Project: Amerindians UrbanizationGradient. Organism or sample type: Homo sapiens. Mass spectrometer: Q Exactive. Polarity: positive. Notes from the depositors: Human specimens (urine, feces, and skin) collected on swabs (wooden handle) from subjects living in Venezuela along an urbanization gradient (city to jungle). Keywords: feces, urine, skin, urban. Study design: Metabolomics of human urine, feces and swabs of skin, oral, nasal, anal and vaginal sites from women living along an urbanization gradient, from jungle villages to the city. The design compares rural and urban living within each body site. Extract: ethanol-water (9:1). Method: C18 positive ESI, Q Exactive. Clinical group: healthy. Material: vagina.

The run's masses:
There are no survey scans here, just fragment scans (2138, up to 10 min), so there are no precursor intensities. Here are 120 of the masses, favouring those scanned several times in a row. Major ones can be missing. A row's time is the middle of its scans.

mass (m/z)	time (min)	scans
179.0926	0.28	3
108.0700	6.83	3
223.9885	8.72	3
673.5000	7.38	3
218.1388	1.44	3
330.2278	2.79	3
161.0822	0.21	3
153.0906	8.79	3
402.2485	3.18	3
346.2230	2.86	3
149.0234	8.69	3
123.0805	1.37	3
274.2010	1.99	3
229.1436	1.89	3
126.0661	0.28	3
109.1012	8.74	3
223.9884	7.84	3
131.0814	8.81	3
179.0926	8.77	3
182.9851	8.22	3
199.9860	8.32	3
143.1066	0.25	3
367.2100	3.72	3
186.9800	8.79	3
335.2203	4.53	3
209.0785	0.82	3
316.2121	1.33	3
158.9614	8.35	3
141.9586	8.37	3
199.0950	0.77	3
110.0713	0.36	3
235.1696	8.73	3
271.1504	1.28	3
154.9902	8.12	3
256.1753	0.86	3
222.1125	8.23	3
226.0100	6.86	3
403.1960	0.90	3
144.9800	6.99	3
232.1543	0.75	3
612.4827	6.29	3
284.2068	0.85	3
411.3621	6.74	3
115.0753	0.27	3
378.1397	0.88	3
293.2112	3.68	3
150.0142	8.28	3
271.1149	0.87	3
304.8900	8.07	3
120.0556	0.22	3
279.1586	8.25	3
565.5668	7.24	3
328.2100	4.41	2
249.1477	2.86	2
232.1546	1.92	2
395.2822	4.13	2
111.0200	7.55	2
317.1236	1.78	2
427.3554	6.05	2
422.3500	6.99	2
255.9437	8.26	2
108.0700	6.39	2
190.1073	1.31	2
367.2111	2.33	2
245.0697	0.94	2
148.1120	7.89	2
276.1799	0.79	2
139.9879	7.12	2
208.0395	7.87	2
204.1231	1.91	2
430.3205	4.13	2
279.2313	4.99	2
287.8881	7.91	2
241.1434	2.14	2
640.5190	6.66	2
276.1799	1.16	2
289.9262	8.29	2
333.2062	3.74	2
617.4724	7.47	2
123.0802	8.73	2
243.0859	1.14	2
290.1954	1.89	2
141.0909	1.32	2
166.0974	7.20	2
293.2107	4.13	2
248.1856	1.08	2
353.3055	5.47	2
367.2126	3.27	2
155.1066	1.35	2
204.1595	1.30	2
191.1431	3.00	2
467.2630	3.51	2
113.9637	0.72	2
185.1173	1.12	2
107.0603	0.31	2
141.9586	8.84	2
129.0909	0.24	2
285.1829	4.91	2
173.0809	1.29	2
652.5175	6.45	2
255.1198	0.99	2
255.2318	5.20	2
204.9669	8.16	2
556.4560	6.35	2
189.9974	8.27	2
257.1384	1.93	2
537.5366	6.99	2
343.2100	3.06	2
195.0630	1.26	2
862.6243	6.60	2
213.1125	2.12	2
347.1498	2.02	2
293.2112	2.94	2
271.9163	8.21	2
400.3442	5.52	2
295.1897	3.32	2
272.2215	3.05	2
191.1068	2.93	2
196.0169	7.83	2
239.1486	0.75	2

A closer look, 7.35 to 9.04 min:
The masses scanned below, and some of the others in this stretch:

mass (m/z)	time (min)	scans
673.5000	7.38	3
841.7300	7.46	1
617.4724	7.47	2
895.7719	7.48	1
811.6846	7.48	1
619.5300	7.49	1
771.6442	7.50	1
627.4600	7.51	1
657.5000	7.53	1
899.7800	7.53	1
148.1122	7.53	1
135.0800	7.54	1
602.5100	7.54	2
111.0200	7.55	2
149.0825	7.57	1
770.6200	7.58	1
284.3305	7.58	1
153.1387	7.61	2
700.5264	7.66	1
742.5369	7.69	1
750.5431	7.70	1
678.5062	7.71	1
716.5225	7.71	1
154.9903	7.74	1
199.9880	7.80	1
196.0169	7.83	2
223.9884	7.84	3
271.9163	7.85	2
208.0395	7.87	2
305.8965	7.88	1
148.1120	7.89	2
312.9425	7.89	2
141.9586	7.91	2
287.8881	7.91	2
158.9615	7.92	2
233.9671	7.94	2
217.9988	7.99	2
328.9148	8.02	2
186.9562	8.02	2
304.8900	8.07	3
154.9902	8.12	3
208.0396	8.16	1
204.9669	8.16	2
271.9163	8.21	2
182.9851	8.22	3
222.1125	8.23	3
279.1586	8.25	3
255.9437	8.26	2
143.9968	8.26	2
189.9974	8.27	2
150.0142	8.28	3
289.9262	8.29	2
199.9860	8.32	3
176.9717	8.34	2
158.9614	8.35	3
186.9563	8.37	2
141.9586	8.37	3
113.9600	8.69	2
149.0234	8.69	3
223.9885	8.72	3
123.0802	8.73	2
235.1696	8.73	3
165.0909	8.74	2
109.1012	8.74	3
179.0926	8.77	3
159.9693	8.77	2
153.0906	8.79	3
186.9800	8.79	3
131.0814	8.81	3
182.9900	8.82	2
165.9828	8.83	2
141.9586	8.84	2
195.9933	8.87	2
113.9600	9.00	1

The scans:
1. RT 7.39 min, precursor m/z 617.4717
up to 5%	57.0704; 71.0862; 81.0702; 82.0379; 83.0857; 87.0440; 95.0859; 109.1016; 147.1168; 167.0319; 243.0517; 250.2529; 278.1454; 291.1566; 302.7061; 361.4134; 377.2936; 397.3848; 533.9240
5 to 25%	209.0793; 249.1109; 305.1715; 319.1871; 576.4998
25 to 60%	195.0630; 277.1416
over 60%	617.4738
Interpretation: Low-mass fragments fit 147.1168 C11H15+, 109.1016 C8H13+, 95.0859 C7H11+, 87.0440 C4H7O2+, 83.0857 C6H11+, 81.0702 C6H9+, 71.0862 C5H11+, 57.0704 C4H9+.

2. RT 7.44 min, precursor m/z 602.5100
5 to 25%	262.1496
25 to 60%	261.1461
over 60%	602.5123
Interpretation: Likely the lipid Cer 36:2;O3 (C36H69NO4, [M+Na]+). This ion alone may not settle the call.
Peaks: 602.5123 C36H69NNaO4+ (precursor) | 261.1461 C14H22NaO3+

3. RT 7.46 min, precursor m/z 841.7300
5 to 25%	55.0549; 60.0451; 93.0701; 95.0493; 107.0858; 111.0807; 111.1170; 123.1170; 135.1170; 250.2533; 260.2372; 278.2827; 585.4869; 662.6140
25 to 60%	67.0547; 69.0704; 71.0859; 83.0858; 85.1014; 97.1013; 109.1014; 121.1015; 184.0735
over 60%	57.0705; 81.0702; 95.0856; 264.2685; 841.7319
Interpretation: Low-mass fragments fit 135.1170 C10H15+, 123.1170 C9H15+, 111.1170 C8H15+, 109.1014 C8H13+, 107.0858 C8H11+, 97.1013 C7H13+, 95.0856 C7H11+, 93.0701 C7H9+, 85.1014 C6H13+, 83.0858 C6H11+, 81.0702 C6H9+, 71.0859 C5H11+, 69.0704 C5H9+, 67.0547 C5H7+, 60.0451 C2H6NO+, 57.0705 C4H9+, 55.0549 C4H7+.

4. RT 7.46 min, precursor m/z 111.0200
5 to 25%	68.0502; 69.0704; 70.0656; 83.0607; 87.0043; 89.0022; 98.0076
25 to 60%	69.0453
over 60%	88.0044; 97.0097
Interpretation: Unassigned.

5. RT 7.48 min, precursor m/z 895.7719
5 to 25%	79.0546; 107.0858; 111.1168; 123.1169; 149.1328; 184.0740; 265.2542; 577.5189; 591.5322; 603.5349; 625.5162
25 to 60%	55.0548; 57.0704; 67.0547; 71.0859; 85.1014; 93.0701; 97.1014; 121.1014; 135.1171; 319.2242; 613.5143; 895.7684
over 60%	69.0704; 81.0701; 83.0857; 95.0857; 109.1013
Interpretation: Best ion formula, uncertain: C56H104NaO6+.
Peaks: 895.7684 C56H104NaO6+ (precursor) | 625.5162 C39H70NaO4+ | 613.5143 C38H70NaO4+ | 319.2242 C18H32NaO3+ | 265.2542 C18H33O+ | 149.1328 C11H17+ | 135.1171 C10H15+ | 123.1169 C9H15+ | 111.1168 C8H15+ | 109.1013 C8H13+ | 107.0858 C8H11+ | 97.1014 C7H13+ | 95.0857 C7H11+ | 93.0701 C7H9+ | 85.1014 C6H13+ | 83.0857 C6H11+ | 81.0701 C6H9+ | 79.0546 C6H7+ | 71.0859 C5H11+ | 69.0704 C5H9+ | 67.0547 C5H7+ | 57.0704 C4H9+ | 55.0548 C4H7+

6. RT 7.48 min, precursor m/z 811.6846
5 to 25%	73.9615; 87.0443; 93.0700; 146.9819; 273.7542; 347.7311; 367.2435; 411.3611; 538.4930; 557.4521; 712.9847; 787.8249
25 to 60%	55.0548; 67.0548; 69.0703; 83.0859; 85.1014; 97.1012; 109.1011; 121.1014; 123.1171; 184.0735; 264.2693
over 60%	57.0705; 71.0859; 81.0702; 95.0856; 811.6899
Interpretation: Low-mass fragments fit 123.1171 C9H15+, 109.1011 C8H13+, 97.1012 C7H13+, 95.0856 C7H11+, 93.0700 C7H9+, 87.0443 C4H7O2+, 85.1014 C6H13+, 83.0859 C6H11+, 81.0702 C6H9+, 71.0859 C5H11+, 69.0703 C5H9+, 67.0548 C5H7+, 57.0705 C4H9+, 55.0548 C4H7+.

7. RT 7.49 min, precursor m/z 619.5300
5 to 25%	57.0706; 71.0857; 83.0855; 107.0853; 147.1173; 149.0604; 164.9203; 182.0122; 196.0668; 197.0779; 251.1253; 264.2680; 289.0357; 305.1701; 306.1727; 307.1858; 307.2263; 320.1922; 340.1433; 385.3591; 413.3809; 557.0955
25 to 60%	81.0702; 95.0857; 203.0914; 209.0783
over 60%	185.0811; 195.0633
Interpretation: Low-mass fragments fit 147.1173 C11H15+, 107.0853 C8H11+, 95.0857 C7H11+, 83.0855 C6H11+, 81.0702 C6H9+, 71.0857 C5H11+, 57.0706 C4H9+.

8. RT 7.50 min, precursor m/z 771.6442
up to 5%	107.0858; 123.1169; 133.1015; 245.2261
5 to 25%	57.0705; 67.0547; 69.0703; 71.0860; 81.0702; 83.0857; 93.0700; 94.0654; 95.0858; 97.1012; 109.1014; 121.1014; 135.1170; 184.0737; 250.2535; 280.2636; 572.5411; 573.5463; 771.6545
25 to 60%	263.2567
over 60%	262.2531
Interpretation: Ion C44H87N2O8+, likely [M+NH4]+ of C44H83NO8; structure open.
Peaks: 771.6545 C44H87N2O8+ (precursor) | 573.5463 C35H73O5+ | 280.2636 C18H34NO+ | 262.2531 C18H32N+ | 250.2535 C17H32N+ | 245.2261 C18H29+ | 135.1170 C10H15+ | 123.1169 C9H15+ | 109.1014 C8H13+ | 107.0858 C8H11+ | 97.1012 C7H13+ | 95.0858 C7H11+ | 94.0654 C6H8N+ | 93.0700 C7H9+ | 83.0857 C6H11+ | 81.0702 C6H9+ | 71.0860 C5H11+ | 69.0703 C5H9+ | 67.0547 C5H7+ | 57.0705 C4H9+

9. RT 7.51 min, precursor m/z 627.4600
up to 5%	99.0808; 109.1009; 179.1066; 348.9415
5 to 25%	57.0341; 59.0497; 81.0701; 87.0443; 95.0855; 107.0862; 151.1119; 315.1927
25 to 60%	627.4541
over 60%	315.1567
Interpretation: Tentative formulas, best first: C37H64NaO6+ 0.13; C34H63N2O8+ 0.10. Low-mass fragments fit 107.0862 C8H11+, 95.0855 C7H11+, 87.0443 C4H7O2+, 81.0701 C6H9+, 59.0497 C3H7O+, 57.0341 C3H5O+.

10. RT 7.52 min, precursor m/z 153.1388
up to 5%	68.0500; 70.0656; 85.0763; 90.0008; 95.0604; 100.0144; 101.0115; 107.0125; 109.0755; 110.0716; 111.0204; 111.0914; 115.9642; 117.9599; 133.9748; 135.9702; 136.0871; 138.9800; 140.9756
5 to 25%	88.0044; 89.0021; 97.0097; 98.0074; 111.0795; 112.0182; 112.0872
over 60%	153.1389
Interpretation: The ion is C9H17N2+. A better scan would help confirm this.

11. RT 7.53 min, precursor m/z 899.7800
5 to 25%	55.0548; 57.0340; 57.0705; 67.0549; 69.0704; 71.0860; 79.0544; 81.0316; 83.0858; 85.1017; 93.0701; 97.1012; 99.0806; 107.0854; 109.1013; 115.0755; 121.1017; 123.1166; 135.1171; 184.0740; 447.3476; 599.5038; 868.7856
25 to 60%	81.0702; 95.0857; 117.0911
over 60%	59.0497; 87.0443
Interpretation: Low-mass fragments fit 135.1171 C10H15+, 123.1166 C9H15+, 109.1013 C8H13+, 107.0854 C8H11+, 97.1012 C7H13+, 95.0857 C7H11+, 93.0701 C7H9+, 87.0443 C4H7O2+, 85.1017 C6H13+, 83.0858 C6H11+, 81.0702 C6H9+, 79.0544 C6H7+, 71.0860 C5H11+, 69.0704 C5H9+, 67.0549 C5H7+, 59.0497 C3H7O+, 57.0705 C4H9+, 57.0340 C3H5O+, 55.0548 C4H7+.

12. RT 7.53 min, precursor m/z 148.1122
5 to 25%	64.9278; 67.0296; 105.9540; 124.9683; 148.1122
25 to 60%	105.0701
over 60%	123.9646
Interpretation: Best ion formula, uncertain: C10H14N+. The call may need more than this one scan. Much of the strong signal is not assigned to this ion.

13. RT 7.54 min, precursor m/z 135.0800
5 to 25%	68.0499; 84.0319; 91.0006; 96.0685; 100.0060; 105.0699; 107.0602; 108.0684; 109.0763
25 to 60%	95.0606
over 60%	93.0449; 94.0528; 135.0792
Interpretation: Precursor loses HCN to 108.0684. Low-mass fragments fit 107.0602 C6H7N2+, 105.0699 C8H9+, 95.0606 C5H7N2+, 93.0449 C5H5N2+, 68.0499 C4H6N+.

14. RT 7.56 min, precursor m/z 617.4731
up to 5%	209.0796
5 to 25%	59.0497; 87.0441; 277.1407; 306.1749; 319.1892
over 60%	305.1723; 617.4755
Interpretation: Low-mass fragments fit 87.0441 C4H7O2+, 59.0497 C3H7O+.

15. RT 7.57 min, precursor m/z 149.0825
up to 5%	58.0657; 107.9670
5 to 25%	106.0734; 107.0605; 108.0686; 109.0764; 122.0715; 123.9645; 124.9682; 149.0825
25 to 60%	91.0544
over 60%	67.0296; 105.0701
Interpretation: The ion is C7H9N4+.

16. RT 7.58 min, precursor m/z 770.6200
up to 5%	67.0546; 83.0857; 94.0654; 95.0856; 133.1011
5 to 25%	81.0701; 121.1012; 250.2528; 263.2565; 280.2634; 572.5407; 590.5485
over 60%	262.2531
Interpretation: Ion C44H84NO9+, likely [M+H]+ of C44H83NO9; structure open.
Peaks: 590.5485 C38H72NO3+ | 572.5407 C38H70NO2+ | 280.2634 C18H34NO+ | 262.2531 C18H32N+ | 250.2528 C17H32N+ | 95.0856 C7H11+ | 94.0654 C6H8N+ | 83.0857 C6H11+ | 81.0701 C6H9+ | 67.0546 C5H7+

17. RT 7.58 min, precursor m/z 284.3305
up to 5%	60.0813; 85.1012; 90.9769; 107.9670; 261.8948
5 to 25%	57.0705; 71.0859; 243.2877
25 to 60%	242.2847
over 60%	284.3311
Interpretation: The ion is C19H42N+. Class: Organonitrogen compounds.
Peaks: 284.3311 C19H42N+ (precursor) | 242.2847 C16H36N+ loss of C3H6 | 85.1012 C6H13+ | 71.0859 C5H11+ | 60.0813 C3H10N+ | 57.0705 C4H9+

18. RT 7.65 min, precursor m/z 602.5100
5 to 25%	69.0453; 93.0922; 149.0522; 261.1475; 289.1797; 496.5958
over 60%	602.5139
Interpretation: The ion is C36H69NNaO4+. This ion alone may not settle the call.

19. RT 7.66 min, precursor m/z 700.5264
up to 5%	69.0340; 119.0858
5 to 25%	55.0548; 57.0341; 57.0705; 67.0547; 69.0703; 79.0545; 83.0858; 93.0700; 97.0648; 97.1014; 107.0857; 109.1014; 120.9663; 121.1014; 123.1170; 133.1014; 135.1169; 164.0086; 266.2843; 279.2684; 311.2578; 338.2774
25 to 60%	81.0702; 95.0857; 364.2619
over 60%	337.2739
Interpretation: The ion is C39H75NO7P+.
Peaks: 337.2739 C21H37O3+ | 311.2578 C19H35O3+ | 279.2684 C19H35O+ | 266.2843 C18H36N+ | 135.1169 C10H15+ | 123.1170 C9H15+ | 119.0858 C9H11+ | 109.1014 C8H13+ | 107.0857 C8H11+ | 97.1014 C7H13+ | 97.0648 C6H9O+ | 95.0857 C7H11+ | 93.0700 C7H9+ | 83.0858 C6H11+ | 81.0702 C6H9+ | 79.0545 C6H7+ | 69.0703 C5H9+ | 69.0340 C4H5O+ | 67.0547 C5H7+ | 57.0705 C4H9+ | 57.0341 C3H5O+ | 55.0548 C4H7+

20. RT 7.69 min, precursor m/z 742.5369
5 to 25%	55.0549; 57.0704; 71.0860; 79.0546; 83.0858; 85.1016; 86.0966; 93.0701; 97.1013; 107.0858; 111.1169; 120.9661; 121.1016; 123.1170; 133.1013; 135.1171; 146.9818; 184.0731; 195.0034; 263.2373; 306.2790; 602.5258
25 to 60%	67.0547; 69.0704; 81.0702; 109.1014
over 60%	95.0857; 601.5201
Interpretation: The ion is C41H77NO8P+.
Peaks: 601.5201 C39H69O4+ | 306.2790 C20H36NO+ | 263.2373 C18H31O+ | 184.0731 C5H15NO4P+ | 135.1171 C10H15+ | 123.1170 C9H15+ | 111.1169 C8H15+ | 109.1014 C8H13+ | 107.0858 C8H11+ | 97.1013 C7H13+ | 95.0857 C7H11+ | 93.0701 C7H9+ | 86.0966 C5H12N+ | 85.1016 C6H13+ | 83.0858 C6H11+ | 81.0702 C6H9+ | 79.0546 C6H7+ | 71.0860 C5H11+ | 69.0704 C5H9+ | 67.0547 C5H7+ | 57.0704 C4H9+ | 55.0549 C4H7+

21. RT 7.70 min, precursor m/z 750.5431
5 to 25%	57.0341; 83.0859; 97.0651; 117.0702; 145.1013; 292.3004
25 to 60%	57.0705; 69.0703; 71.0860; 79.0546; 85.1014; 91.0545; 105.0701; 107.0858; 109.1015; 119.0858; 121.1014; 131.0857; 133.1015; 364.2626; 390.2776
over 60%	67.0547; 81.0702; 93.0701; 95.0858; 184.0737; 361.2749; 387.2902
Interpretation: The ion is C43H77NO7P+.
Peaks: 387.2902 C25H39O3+ | 361.2749 C23H37O3+ | 292.3004 C20H38N+ | 184.0737 C5H15NO4P+ | 145.1013 C11H13+ | 131.0857 C10H11+ | 119.0858 C9H11+ | 117.0702 C9H9+ | 109.1015 C8H13+ | 107.0858 C8H11+ | 105.0701 C8H9+ | 97.0651 C6H9O+ | 95.0858 C7H11+ | 93.0701 C7H9+ | 91.0545 C7H7+ | 85.1014 C6H13+ | 83.0859 C6H11+ | 81.0702 C6H9+ | 79.0546 C6H7+ | 71.0860 C5H11+ | 69.0703 C5H9+ | 67.0547 C5H7+ | 57.0705 C4H9+ | 57.0341 C3H5O+

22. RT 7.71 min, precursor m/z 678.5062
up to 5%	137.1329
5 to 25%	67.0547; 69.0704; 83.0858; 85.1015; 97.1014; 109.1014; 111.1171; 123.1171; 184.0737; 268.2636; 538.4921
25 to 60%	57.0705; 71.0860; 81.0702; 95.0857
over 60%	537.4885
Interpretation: The ion is C36H73NO8P+.
Peaks: 537.4885 C34H65O4+ | 268.2636 C17H34NO+ | 184.0737 C5H15NO4P+ | 137.1329 C10H17+ | 123.1171 C9H15+ | 111.1171 C8H15+ | 109.1014 C8H13+ | 97.1014 C7H13+ | 95.0857 C7H11+ | 85.1015 C6H13+ | 83.0858 C6H11+ | 81.0702 C6H9+ | 71.0860 C5H11+ | 69.0704 C5H9+ | 67.0547 C5H7+ | 57.0705 C4H9+

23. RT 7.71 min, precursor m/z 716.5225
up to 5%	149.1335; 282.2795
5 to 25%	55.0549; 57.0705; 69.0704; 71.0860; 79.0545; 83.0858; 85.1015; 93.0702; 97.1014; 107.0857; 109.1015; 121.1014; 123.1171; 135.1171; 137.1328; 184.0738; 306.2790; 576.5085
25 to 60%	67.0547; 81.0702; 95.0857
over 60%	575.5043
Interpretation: The ion is C39H75NO8P+.
Peaks: 575.5043 C37H67O4+ | 306.2790 C20H36NO+ | 282.2795 C18H36NO+ | 184.0738 C5H15NO4P+ | 149.1335 C11H17+ | 137.1328 C10H17+ | 135.1171 C10H15+ | 123.1171 C9H15+ | 109.1015 C8H13+ | 107.0857 C8H11+ | 97.1014 C7H13+ | 95.0857 C7H11+ | 93.0702 C7H9+ | 85.1015 C6H13+ | 83.0858 C6H11+ | 81.0702 C6H9+ | 79.0545 C6H7+ | 71.0860 C5H11+ | 69.0704 C5H9+ | 67.0547 C5H7+ | 57.0705 C4H9+ | 55.0549 C4H7+

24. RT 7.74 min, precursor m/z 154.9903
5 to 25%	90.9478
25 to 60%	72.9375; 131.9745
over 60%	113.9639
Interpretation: Likely inorganic or metal-containing ion.

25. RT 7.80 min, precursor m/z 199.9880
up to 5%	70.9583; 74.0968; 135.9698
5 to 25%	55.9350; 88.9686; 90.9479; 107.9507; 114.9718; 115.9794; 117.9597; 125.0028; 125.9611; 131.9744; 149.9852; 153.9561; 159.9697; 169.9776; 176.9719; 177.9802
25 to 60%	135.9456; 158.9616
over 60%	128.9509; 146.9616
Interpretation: Likely inorganic or metal-containing ion.

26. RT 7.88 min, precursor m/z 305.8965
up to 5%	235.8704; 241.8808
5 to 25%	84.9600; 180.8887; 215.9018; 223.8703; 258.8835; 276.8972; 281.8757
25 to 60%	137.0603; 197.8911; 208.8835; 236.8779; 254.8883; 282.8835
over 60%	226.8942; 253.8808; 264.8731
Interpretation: Likely inorganic or metal-containing ion.

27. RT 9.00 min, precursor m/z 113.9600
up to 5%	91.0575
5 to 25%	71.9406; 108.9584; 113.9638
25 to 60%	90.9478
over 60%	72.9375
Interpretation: Likely inorganic or metal-containing ion. A better scan would help confirm this.

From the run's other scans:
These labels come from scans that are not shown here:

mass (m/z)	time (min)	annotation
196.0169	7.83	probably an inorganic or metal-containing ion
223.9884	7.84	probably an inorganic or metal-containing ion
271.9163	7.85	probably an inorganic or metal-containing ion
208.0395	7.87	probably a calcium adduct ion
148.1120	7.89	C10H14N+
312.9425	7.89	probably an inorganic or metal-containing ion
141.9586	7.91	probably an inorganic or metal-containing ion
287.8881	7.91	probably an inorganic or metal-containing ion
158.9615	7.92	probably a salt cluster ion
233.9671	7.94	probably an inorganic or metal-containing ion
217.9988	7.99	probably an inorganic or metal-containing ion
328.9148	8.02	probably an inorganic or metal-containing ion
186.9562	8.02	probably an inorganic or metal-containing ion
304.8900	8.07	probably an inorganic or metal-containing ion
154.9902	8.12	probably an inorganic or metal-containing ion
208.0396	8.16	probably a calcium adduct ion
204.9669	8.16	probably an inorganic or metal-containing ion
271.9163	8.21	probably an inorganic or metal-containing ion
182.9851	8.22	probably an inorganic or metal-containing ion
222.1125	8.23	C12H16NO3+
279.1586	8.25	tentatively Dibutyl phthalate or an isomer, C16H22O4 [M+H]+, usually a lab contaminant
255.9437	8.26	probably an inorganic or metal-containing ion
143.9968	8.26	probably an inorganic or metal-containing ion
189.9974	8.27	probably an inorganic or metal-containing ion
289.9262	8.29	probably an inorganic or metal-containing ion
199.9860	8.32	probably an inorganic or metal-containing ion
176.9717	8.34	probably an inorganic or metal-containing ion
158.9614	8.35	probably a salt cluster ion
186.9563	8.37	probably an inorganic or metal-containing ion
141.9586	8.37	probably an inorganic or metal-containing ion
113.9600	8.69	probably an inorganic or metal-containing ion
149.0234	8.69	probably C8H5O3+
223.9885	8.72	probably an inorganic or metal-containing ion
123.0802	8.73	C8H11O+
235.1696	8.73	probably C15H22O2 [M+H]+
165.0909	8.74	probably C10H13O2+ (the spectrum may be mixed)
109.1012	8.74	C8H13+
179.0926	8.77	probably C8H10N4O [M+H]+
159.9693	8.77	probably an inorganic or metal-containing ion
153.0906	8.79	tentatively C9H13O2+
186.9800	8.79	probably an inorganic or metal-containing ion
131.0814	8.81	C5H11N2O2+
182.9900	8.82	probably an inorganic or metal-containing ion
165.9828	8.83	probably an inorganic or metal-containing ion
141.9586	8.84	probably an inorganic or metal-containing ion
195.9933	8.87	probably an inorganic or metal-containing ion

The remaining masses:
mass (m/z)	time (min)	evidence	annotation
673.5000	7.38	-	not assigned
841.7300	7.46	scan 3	not assigned
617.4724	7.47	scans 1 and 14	not assigned
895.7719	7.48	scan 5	tentatively C56H104NaO6+
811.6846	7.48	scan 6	not assigned
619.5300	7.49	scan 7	not assigned
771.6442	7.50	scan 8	probably C44H83NO8 [M+NH4]+
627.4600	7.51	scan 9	not assigned
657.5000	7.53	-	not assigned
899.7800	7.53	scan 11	not assigned
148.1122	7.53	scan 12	tentatively C10H14N+ (the spectrum may be mixed)
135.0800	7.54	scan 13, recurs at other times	not assigned (perhaps background, or a peak's tail)
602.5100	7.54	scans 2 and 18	likely Cer 36:2;O3, C36H69NO4 [M+Na]+
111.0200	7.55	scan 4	not assigned
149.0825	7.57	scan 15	probably C7H9N4+
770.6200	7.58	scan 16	probably C44H83NO9 [M+H]+
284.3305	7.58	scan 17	C19H42N+
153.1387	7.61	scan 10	probably C9H17N2+
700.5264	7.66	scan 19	C39H75NO7P+
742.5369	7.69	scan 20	C41H77NO8P+
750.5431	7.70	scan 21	C43H77NO7P+
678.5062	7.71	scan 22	C36H73NO8P+
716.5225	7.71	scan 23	C39H75NO8P+
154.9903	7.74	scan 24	probably an inorganic or metal-containing ion
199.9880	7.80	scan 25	probably an inorganic or metal-containing ion
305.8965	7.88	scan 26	probably an inorganic or metal-containing ion
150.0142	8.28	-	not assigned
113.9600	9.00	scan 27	probably an inorganic or metal-containing ion